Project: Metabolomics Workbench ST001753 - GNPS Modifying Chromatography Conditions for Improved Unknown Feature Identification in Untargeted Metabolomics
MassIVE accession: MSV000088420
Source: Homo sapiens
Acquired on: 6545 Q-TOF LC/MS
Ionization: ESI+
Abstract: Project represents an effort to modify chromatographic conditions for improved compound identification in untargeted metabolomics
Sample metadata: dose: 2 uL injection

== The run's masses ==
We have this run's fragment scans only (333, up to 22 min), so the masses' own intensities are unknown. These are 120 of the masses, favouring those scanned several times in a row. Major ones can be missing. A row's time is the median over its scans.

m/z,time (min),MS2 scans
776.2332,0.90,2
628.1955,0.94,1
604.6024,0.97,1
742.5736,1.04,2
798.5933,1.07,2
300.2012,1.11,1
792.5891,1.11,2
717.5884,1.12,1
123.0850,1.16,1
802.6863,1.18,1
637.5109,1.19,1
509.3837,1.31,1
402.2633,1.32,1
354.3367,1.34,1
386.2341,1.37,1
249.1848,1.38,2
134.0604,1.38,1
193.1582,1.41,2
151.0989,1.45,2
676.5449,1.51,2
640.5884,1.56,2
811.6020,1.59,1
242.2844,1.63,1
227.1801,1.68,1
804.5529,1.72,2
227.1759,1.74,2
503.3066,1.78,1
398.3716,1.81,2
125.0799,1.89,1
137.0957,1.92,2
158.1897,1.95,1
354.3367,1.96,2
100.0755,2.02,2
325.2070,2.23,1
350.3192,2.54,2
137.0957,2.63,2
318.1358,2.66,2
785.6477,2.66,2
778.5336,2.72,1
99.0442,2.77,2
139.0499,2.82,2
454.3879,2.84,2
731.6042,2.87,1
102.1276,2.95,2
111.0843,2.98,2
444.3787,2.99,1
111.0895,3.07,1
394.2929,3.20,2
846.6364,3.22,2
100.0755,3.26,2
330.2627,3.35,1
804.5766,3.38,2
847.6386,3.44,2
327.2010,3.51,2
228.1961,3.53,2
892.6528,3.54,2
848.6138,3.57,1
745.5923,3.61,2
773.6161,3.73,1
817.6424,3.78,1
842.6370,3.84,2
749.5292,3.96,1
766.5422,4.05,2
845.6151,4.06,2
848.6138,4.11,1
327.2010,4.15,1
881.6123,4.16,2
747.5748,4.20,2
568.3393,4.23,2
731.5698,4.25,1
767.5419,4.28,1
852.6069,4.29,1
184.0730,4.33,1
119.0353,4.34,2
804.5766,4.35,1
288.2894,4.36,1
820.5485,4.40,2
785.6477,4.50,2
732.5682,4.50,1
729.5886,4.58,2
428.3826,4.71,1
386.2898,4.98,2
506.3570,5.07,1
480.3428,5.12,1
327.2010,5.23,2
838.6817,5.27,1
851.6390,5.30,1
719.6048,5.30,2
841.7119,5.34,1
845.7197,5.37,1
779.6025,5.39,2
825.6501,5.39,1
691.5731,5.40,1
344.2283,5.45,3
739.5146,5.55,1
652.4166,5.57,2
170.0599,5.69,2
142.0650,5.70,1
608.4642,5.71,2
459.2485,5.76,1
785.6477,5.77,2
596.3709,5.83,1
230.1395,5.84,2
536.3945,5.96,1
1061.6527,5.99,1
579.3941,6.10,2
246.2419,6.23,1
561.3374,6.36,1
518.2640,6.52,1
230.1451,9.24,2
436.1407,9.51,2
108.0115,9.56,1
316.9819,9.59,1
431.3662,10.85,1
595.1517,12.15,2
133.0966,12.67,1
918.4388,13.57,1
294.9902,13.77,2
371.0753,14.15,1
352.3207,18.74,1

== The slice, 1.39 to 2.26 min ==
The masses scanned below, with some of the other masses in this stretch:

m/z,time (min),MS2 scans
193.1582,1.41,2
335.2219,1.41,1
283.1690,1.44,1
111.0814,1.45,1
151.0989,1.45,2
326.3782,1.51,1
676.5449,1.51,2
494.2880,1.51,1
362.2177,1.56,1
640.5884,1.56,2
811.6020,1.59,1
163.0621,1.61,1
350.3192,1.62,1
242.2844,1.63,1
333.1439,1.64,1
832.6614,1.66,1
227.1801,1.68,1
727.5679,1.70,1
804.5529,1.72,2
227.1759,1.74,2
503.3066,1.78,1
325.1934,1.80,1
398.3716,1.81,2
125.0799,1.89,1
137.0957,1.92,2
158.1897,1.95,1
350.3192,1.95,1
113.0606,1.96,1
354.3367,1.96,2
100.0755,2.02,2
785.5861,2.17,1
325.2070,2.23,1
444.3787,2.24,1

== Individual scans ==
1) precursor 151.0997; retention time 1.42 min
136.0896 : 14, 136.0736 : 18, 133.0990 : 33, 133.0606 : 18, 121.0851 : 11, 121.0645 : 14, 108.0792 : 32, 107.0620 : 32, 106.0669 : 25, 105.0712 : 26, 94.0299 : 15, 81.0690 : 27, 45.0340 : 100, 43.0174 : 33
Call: No annotation.

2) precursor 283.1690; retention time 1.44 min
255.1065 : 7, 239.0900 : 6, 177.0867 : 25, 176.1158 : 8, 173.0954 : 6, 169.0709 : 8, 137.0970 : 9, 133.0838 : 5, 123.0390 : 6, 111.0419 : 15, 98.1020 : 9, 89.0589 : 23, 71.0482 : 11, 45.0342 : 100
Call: Tentative formulas, best first: C19H23O2+ 0.77. The first would be C19H22O2 as [M+H]+. Assuming C19H23O2+: assigned product ions: 173.0954 C12H13O+, 137.0970 C9H13O+, 71.0482 C4H7O+, 45.0342 C2H5O+.

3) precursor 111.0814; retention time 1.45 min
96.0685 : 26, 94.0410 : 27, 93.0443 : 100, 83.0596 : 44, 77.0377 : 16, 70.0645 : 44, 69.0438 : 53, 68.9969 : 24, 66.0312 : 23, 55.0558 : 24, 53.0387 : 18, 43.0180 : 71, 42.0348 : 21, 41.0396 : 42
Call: Neutral losses: C5H8 to 43.0180. Low-mass fragments fit 53.0387 C4H5+, 43.0180 C2H3O+, 42.0348 C2H4N+, 41.0396 C3H5+.

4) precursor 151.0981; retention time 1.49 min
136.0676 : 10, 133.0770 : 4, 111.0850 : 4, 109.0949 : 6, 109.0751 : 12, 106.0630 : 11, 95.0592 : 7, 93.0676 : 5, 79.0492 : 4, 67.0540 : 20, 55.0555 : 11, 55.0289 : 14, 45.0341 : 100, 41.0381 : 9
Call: Low-mass fragments fit 55.0289 C2H3N2+, 45.0341 C2H5O+.

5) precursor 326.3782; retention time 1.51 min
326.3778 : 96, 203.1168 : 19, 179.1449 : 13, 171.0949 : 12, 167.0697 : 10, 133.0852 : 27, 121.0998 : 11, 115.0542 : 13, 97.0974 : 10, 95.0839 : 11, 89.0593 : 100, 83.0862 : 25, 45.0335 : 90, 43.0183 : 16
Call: Low-mass fragments fit 115.0542 C9H7+, 89.0593 C4H9O2+, 83.0862 C6H11+, 45.0335 C2H5O+, 43.0183 C2H3O+.

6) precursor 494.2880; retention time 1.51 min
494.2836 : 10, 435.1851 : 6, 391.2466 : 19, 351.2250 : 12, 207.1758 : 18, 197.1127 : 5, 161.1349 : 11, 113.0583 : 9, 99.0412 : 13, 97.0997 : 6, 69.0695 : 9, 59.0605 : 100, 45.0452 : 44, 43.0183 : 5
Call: Low-mass fragments fit 69.0695 C5H9+, 59.0605 C2H7N2+, 43.0183 C2H3O+.

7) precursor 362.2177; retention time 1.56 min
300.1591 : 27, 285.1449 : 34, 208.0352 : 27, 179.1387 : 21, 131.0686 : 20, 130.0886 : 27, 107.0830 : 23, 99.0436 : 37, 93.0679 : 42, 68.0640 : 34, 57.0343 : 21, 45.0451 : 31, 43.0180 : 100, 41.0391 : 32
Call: Low-mass fragments fit 57.0343 C3H5O+, 43.0180 C2H3O+, 41.0391 C3H5+.

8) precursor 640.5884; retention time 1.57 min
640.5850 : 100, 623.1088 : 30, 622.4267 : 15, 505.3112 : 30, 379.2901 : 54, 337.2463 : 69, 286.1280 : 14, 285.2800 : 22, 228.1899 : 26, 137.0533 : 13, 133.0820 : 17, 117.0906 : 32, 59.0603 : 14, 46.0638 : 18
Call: Best ion formula, uncertain: C39H78NO5+. Some main peaks are unassigned, so the spectrum may be mixed.

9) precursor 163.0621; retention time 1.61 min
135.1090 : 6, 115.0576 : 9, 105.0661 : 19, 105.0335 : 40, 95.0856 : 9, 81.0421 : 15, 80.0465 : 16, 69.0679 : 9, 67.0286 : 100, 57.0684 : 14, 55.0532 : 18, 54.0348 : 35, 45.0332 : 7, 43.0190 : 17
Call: Tentative formulas, best first: C7H7N4O+ 0.23. Low-mass fragments fit 67.0286 C3H3N2+, 55.0532 C4H7+, 54.0348 C3H4N+, 45.0332 C2H5O+.

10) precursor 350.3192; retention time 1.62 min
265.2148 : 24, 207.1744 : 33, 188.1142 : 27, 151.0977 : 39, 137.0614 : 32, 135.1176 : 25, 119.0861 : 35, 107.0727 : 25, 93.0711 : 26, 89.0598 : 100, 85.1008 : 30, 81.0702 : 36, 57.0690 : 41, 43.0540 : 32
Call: Low-mass fragments fit 135.1176 C10H15+, 119.0861 C9H11+, 89.0598 C4H9O2+, 85.1008 C6H13+, 81.0702 C6H9+, 57.0690 C4H9+, 43.0540 C3H7+.

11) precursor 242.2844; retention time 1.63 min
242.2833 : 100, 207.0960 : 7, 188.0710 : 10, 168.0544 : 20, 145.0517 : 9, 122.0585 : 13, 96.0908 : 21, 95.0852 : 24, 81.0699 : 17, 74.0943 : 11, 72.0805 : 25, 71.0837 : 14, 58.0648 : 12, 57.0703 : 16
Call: The ion is C16H36N+.

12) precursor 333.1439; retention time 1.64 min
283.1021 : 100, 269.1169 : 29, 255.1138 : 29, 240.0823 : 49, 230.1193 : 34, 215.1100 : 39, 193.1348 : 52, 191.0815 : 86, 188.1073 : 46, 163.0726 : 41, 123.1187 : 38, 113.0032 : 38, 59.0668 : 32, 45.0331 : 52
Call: Low-mass fragments fit 45.0331 C2H5O+.

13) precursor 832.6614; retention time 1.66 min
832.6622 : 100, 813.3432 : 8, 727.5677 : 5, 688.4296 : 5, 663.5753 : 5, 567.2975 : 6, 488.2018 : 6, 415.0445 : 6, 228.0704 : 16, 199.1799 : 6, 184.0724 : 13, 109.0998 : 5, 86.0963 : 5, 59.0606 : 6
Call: Low-mass fragments fit 86.0963 C5H12N+, 59.0606 C2H7N2+.

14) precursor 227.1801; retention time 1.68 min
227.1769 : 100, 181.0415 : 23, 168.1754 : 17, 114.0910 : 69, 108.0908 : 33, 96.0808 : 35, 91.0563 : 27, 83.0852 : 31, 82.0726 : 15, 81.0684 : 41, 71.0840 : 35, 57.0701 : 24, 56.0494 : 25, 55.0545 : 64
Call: The ion at 114.0910 would be the monomer if this is a proton-bound dimer. Low-mass fragments fit 83.0852 C6H11+, 57.0701 C4H9+, 55.0545 C4H7+.

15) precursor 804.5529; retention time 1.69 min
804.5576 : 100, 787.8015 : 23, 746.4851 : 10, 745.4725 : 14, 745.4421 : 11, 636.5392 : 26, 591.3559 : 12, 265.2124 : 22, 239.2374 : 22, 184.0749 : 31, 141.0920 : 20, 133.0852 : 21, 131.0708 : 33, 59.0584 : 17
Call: Ion C46H79NO8P+, likely [M+H-H2O]+ of C46H80NO9P; structure open. Estimated probability 0.74.
Annotated peaks: 804.5576 C46H79NO8P+ (precursor); 746.4851 C43H71O8P+•; 239.2374 C16H31O+; 184.0749 C12H10NO+; 141.0920 C8H13O2+; 131.0708 C6H11O3+

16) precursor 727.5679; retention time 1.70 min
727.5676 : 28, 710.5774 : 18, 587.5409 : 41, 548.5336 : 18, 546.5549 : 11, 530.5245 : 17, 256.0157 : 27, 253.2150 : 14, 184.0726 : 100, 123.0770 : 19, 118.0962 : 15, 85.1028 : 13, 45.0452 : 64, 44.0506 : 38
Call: Low-mass fragments fit 118.0962 C4H12N3O+, 44.0506 C2H6N+.

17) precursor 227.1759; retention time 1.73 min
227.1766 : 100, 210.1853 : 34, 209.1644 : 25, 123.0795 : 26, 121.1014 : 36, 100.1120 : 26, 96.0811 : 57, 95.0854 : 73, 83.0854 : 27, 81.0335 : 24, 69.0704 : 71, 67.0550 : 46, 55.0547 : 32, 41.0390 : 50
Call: Best ion formula, uncertain: C12H23N2O2+. Estimated probability 0.72.
Annotated peaks: 227.1766 C12H23N2O2+ (precursor); 209.1644 C12H21N2O+; 123.0795 C8H11O+; 121.1014 C9H13+; 100.1120 C6H14N+; 96.0811 C6H10N+; 95.0854 C7H11+; 83.0854 C6H11+; 81.0335 C5H5O+; 69.0704 C5H9+; 67.0550 C5H7+; 55.0547 C4H7+; 41.0390 C3H5+

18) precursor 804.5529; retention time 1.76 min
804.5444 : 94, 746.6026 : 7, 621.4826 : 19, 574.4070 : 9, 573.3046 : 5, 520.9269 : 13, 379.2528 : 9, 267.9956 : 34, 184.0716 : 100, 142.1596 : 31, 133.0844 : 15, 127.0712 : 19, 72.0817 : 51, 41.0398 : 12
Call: Level 3: PC 38:7 | C46H78NO8P | [M+H]+.
Annotated peaks: 804.5444 C46H79NO8P+ (precursor); 142.1596 C9H20N+; 72.0817 C4H10N+

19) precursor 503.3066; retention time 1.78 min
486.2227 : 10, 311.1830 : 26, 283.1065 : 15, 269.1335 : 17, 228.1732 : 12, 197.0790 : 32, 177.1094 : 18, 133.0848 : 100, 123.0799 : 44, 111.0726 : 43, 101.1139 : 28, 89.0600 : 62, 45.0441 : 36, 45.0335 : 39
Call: [M+H]+ of C22H46O12, probably undecaethylene glycol, OCCOCCOCCOCCOCCOCCOCCOCCOCCOCCOCCO. Estimated probability 0.85.
Annotated peaks: 133.0848 C6H13O3+ (*CCOCCOCCO); 123.0799 C8H11O+; 89.0600 C4H9O2+ (*CCOCCO); 45.0335 C2H5O+
Ranked candidates for C22H46O12 [M+H]+: undecaethylene glycol, OCCOCCOCCOCCOCCOCCOCCOCCOCCOCCOCCO 0.85; something else 0.15

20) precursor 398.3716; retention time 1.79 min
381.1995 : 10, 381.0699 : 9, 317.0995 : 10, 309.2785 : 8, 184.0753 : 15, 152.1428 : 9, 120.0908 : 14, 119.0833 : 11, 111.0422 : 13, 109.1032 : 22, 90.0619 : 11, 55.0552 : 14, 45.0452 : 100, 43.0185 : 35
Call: Low-mass fragments fit 152.1428 C10H18N+, 55.0552 C4H7+, 43.0185 C2H3O+.

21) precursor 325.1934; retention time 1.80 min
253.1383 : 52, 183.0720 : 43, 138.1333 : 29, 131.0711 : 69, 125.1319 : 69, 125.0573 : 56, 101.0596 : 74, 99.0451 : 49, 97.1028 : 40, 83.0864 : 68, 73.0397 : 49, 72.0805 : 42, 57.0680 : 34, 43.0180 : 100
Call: Low-mass fragments fit 125.1319 C9H17+, 99.0451 C5H7O2+, 83.0864 C6H11+, 73.0397 C2H5N2O+, 72.0805 C4H10N+, 43.0180 C2H3O+.

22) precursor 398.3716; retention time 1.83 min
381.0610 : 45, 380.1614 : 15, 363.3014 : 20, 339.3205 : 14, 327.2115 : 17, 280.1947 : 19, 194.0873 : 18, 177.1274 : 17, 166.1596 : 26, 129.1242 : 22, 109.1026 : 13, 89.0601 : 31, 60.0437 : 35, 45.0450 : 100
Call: Low-mass fragments fit 166.1596 C11H20N+, 89.0601 C4H9O2+, 60.0437 C2H6NO+.

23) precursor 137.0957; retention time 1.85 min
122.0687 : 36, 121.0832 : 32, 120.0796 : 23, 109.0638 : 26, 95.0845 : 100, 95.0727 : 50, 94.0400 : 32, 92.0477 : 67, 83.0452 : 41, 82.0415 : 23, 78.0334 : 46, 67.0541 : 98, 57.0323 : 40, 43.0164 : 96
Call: Neutral losses: C2H4 to 109.0638, C2H2O to 95.0845. Low-mass fragments fit 78.0334 C5H4N+, 67.0541 C5H7+, 57.0323 C3H5O+.

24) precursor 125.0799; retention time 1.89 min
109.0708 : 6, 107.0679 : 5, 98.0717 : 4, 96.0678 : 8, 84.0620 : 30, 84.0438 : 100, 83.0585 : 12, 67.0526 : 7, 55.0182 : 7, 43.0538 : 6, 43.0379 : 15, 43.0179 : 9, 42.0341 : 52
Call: Low-mass fragments fit 42.0341 C2H4N+.

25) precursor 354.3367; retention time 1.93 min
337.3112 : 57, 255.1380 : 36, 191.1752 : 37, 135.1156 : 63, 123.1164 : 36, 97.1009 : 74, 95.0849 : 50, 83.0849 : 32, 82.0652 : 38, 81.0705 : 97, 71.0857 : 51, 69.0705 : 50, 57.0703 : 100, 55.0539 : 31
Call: Best ion formula, uncertain: C22H44NO2+. Estimated probability 0.85.
Annotated peaks: 337.3112 C22H41O2+; 135.1156 C10H15+; 123.1164 C9H15+; 97.1009 C7H13+; 95.0849 C7H11+; 83.0849 C6H11+; 81.0705 C6H9+; 71.0857 C5H11+; 69.0705 C5H9+; 57.0703 C4H9+; 55.0539 C4H7+

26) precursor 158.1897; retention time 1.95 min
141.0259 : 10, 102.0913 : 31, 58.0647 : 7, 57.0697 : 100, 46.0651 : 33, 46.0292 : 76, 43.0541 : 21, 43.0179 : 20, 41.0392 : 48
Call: Ion C10H24N+, likely [M+H]+ of C10H23N; structure open. Estimated probability 0.80.
Annotated peaks: 58.0647 C3H8N+; 57.0697 C4H9+; 46.0651 C2H8N+; 43.0541 C3H7+; 41.0392 C3H5+
Ranked candidates for C10H23N [M+H]+: N,N-dimethyloctan-1-amine, CCCCCCCCN(C)C 0.16; Decylamine, CCCCCCCCCCN 0.05; something else 0.79

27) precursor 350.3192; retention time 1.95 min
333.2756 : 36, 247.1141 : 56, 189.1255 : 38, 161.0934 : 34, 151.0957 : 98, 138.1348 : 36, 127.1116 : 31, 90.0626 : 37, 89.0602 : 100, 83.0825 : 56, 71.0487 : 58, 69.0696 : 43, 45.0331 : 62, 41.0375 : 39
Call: Low-mass fragments fit 89.0602 C4H9O2+, 69.0696 C5H9+, 45.0331 C2H5O+, 41.0375 C3H5+.

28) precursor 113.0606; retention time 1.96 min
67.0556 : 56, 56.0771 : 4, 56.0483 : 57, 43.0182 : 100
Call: Neutral losses: CH2O2 to 67.0556. Low-mass fragments fit 43.0182 C2H3O+.

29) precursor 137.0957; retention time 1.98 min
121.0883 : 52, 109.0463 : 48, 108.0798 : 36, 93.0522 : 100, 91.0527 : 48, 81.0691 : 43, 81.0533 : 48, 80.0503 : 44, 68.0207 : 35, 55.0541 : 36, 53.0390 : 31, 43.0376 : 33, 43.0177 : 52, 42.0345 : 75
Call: Best ion formula, uncertain: C9H13O+. Some main peaks are unassigned, so the spectrum may be mixed.

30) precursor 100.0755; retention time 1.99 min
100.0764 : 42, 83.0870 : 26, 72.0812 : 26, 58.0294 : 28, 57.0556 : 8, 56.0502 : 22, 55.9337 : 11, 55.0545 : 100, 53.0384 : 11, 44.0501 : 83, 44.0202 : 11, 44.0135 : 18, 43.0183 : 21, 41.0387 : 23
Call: Ion C5H10NO+, likely [M+H]+ of C5H9NO; structure open. Estimated probability 0.96.
Annotated peaks: 100.0764 C5H10NO+ (precursor); 72.0812 C4H10N+; 58.0294 C2H4NO+; 56.0502 C3H6N+; 55.0545 C4H7+; 53.0384 C4H5+; 44.0501 C2H6N+; 44.0135 CH2NO+; 43.0183 C2H3O+; 41.0387 C3H5+

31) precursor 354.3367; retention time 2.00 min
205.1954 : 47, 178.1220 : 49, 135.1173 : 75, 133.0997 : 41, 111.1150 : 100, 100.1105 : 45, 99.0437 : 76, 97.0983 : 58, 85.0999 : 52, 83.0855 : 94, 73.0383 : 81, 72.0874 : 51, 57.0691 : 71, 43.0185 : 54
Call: The ion is C22H44NO2+.

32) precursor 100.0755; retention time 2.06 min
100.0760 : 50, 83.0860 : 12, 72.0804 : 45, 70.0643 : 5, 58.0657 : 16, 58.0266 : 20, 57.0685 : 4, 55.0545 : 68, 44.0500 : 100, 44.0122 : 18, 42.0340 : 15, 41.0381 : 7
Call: Ion C5H10NO+, likely [M+H]+ of C5H9NO; structure open. Estimated probability 0.98.
Annotated peaks: 100.0760 C5H10NO+ (precursor); 72.0804 C4H10N+; 70.0643 C4H8N+; 58.0657 C3H8N+; 55.0545 C4H7+; 44.0500 C2H6N+; 44.0122 CH2NO+; 42.0340 C2H4N+; 41.0381 C3H5+

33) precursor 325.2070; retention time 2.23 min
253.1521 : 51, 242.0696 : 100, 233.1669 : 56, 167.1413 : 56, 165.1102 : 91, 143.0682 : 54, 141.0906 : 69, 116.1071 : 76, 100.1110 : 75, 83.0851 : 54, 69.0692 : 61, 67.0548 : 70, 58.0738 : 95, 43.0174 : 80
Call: Low-mass fragments fit 100.1110 C6H14N+, 83.0851 C6H11+, 69.0692 C5H9+, 67.0548 C5H7+, 43.0174 C2H3O+.

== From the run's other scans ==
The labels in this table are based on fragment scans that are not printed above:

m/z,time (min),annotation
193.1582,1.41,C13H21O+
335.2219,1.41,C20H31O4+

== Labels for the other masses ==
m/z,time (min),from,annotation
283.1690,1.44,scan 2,unlabelled
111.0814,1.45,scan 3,unlabelled
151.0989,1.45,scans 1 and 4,unlabelled
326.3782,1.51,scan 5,unlabelled
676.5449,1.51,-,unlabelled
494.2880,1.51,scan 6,unlabelled
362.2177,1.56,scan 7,unlabelled
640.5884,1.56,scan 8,tentatively C39H78NO5+ (the spectrum may be mixed)
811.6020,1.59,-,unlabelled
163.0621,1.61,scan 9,unlabelled
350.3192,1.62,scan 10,unlabelled
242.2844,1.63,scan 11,probably C16H36N+
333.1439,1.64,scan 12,unlabelled
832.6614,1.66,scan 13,unlabelled
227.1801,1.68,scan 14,unlabelled
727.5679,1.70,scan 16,unlabelled
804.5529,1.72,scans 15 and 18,"PC 38:7, C46H78NO8P [M+H]+"
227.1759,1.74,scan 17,tentatively C12H23N2O2+
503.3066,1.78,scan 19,"likely undecaethylene glycol, C22H46O12 [M+H]+, usually a lab contaminant"
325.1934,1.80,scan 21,unlabelled
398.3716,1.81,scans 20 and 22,unlabelled
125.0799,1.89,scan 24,unlabelled
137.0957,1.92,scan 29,tentatively C9H13O+ (the spectrum may be mixed)
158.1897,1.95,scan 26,probably C10H23N [M+H]+
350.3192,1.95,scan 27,unlabelled
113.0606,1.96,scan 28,unlabelled
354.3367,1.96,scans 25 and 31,tentatively C22H44NO2+
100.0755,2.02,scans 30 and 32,probably C5H9NO [M+H]+
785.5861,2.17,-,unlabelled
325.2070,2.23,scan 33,unlabelled
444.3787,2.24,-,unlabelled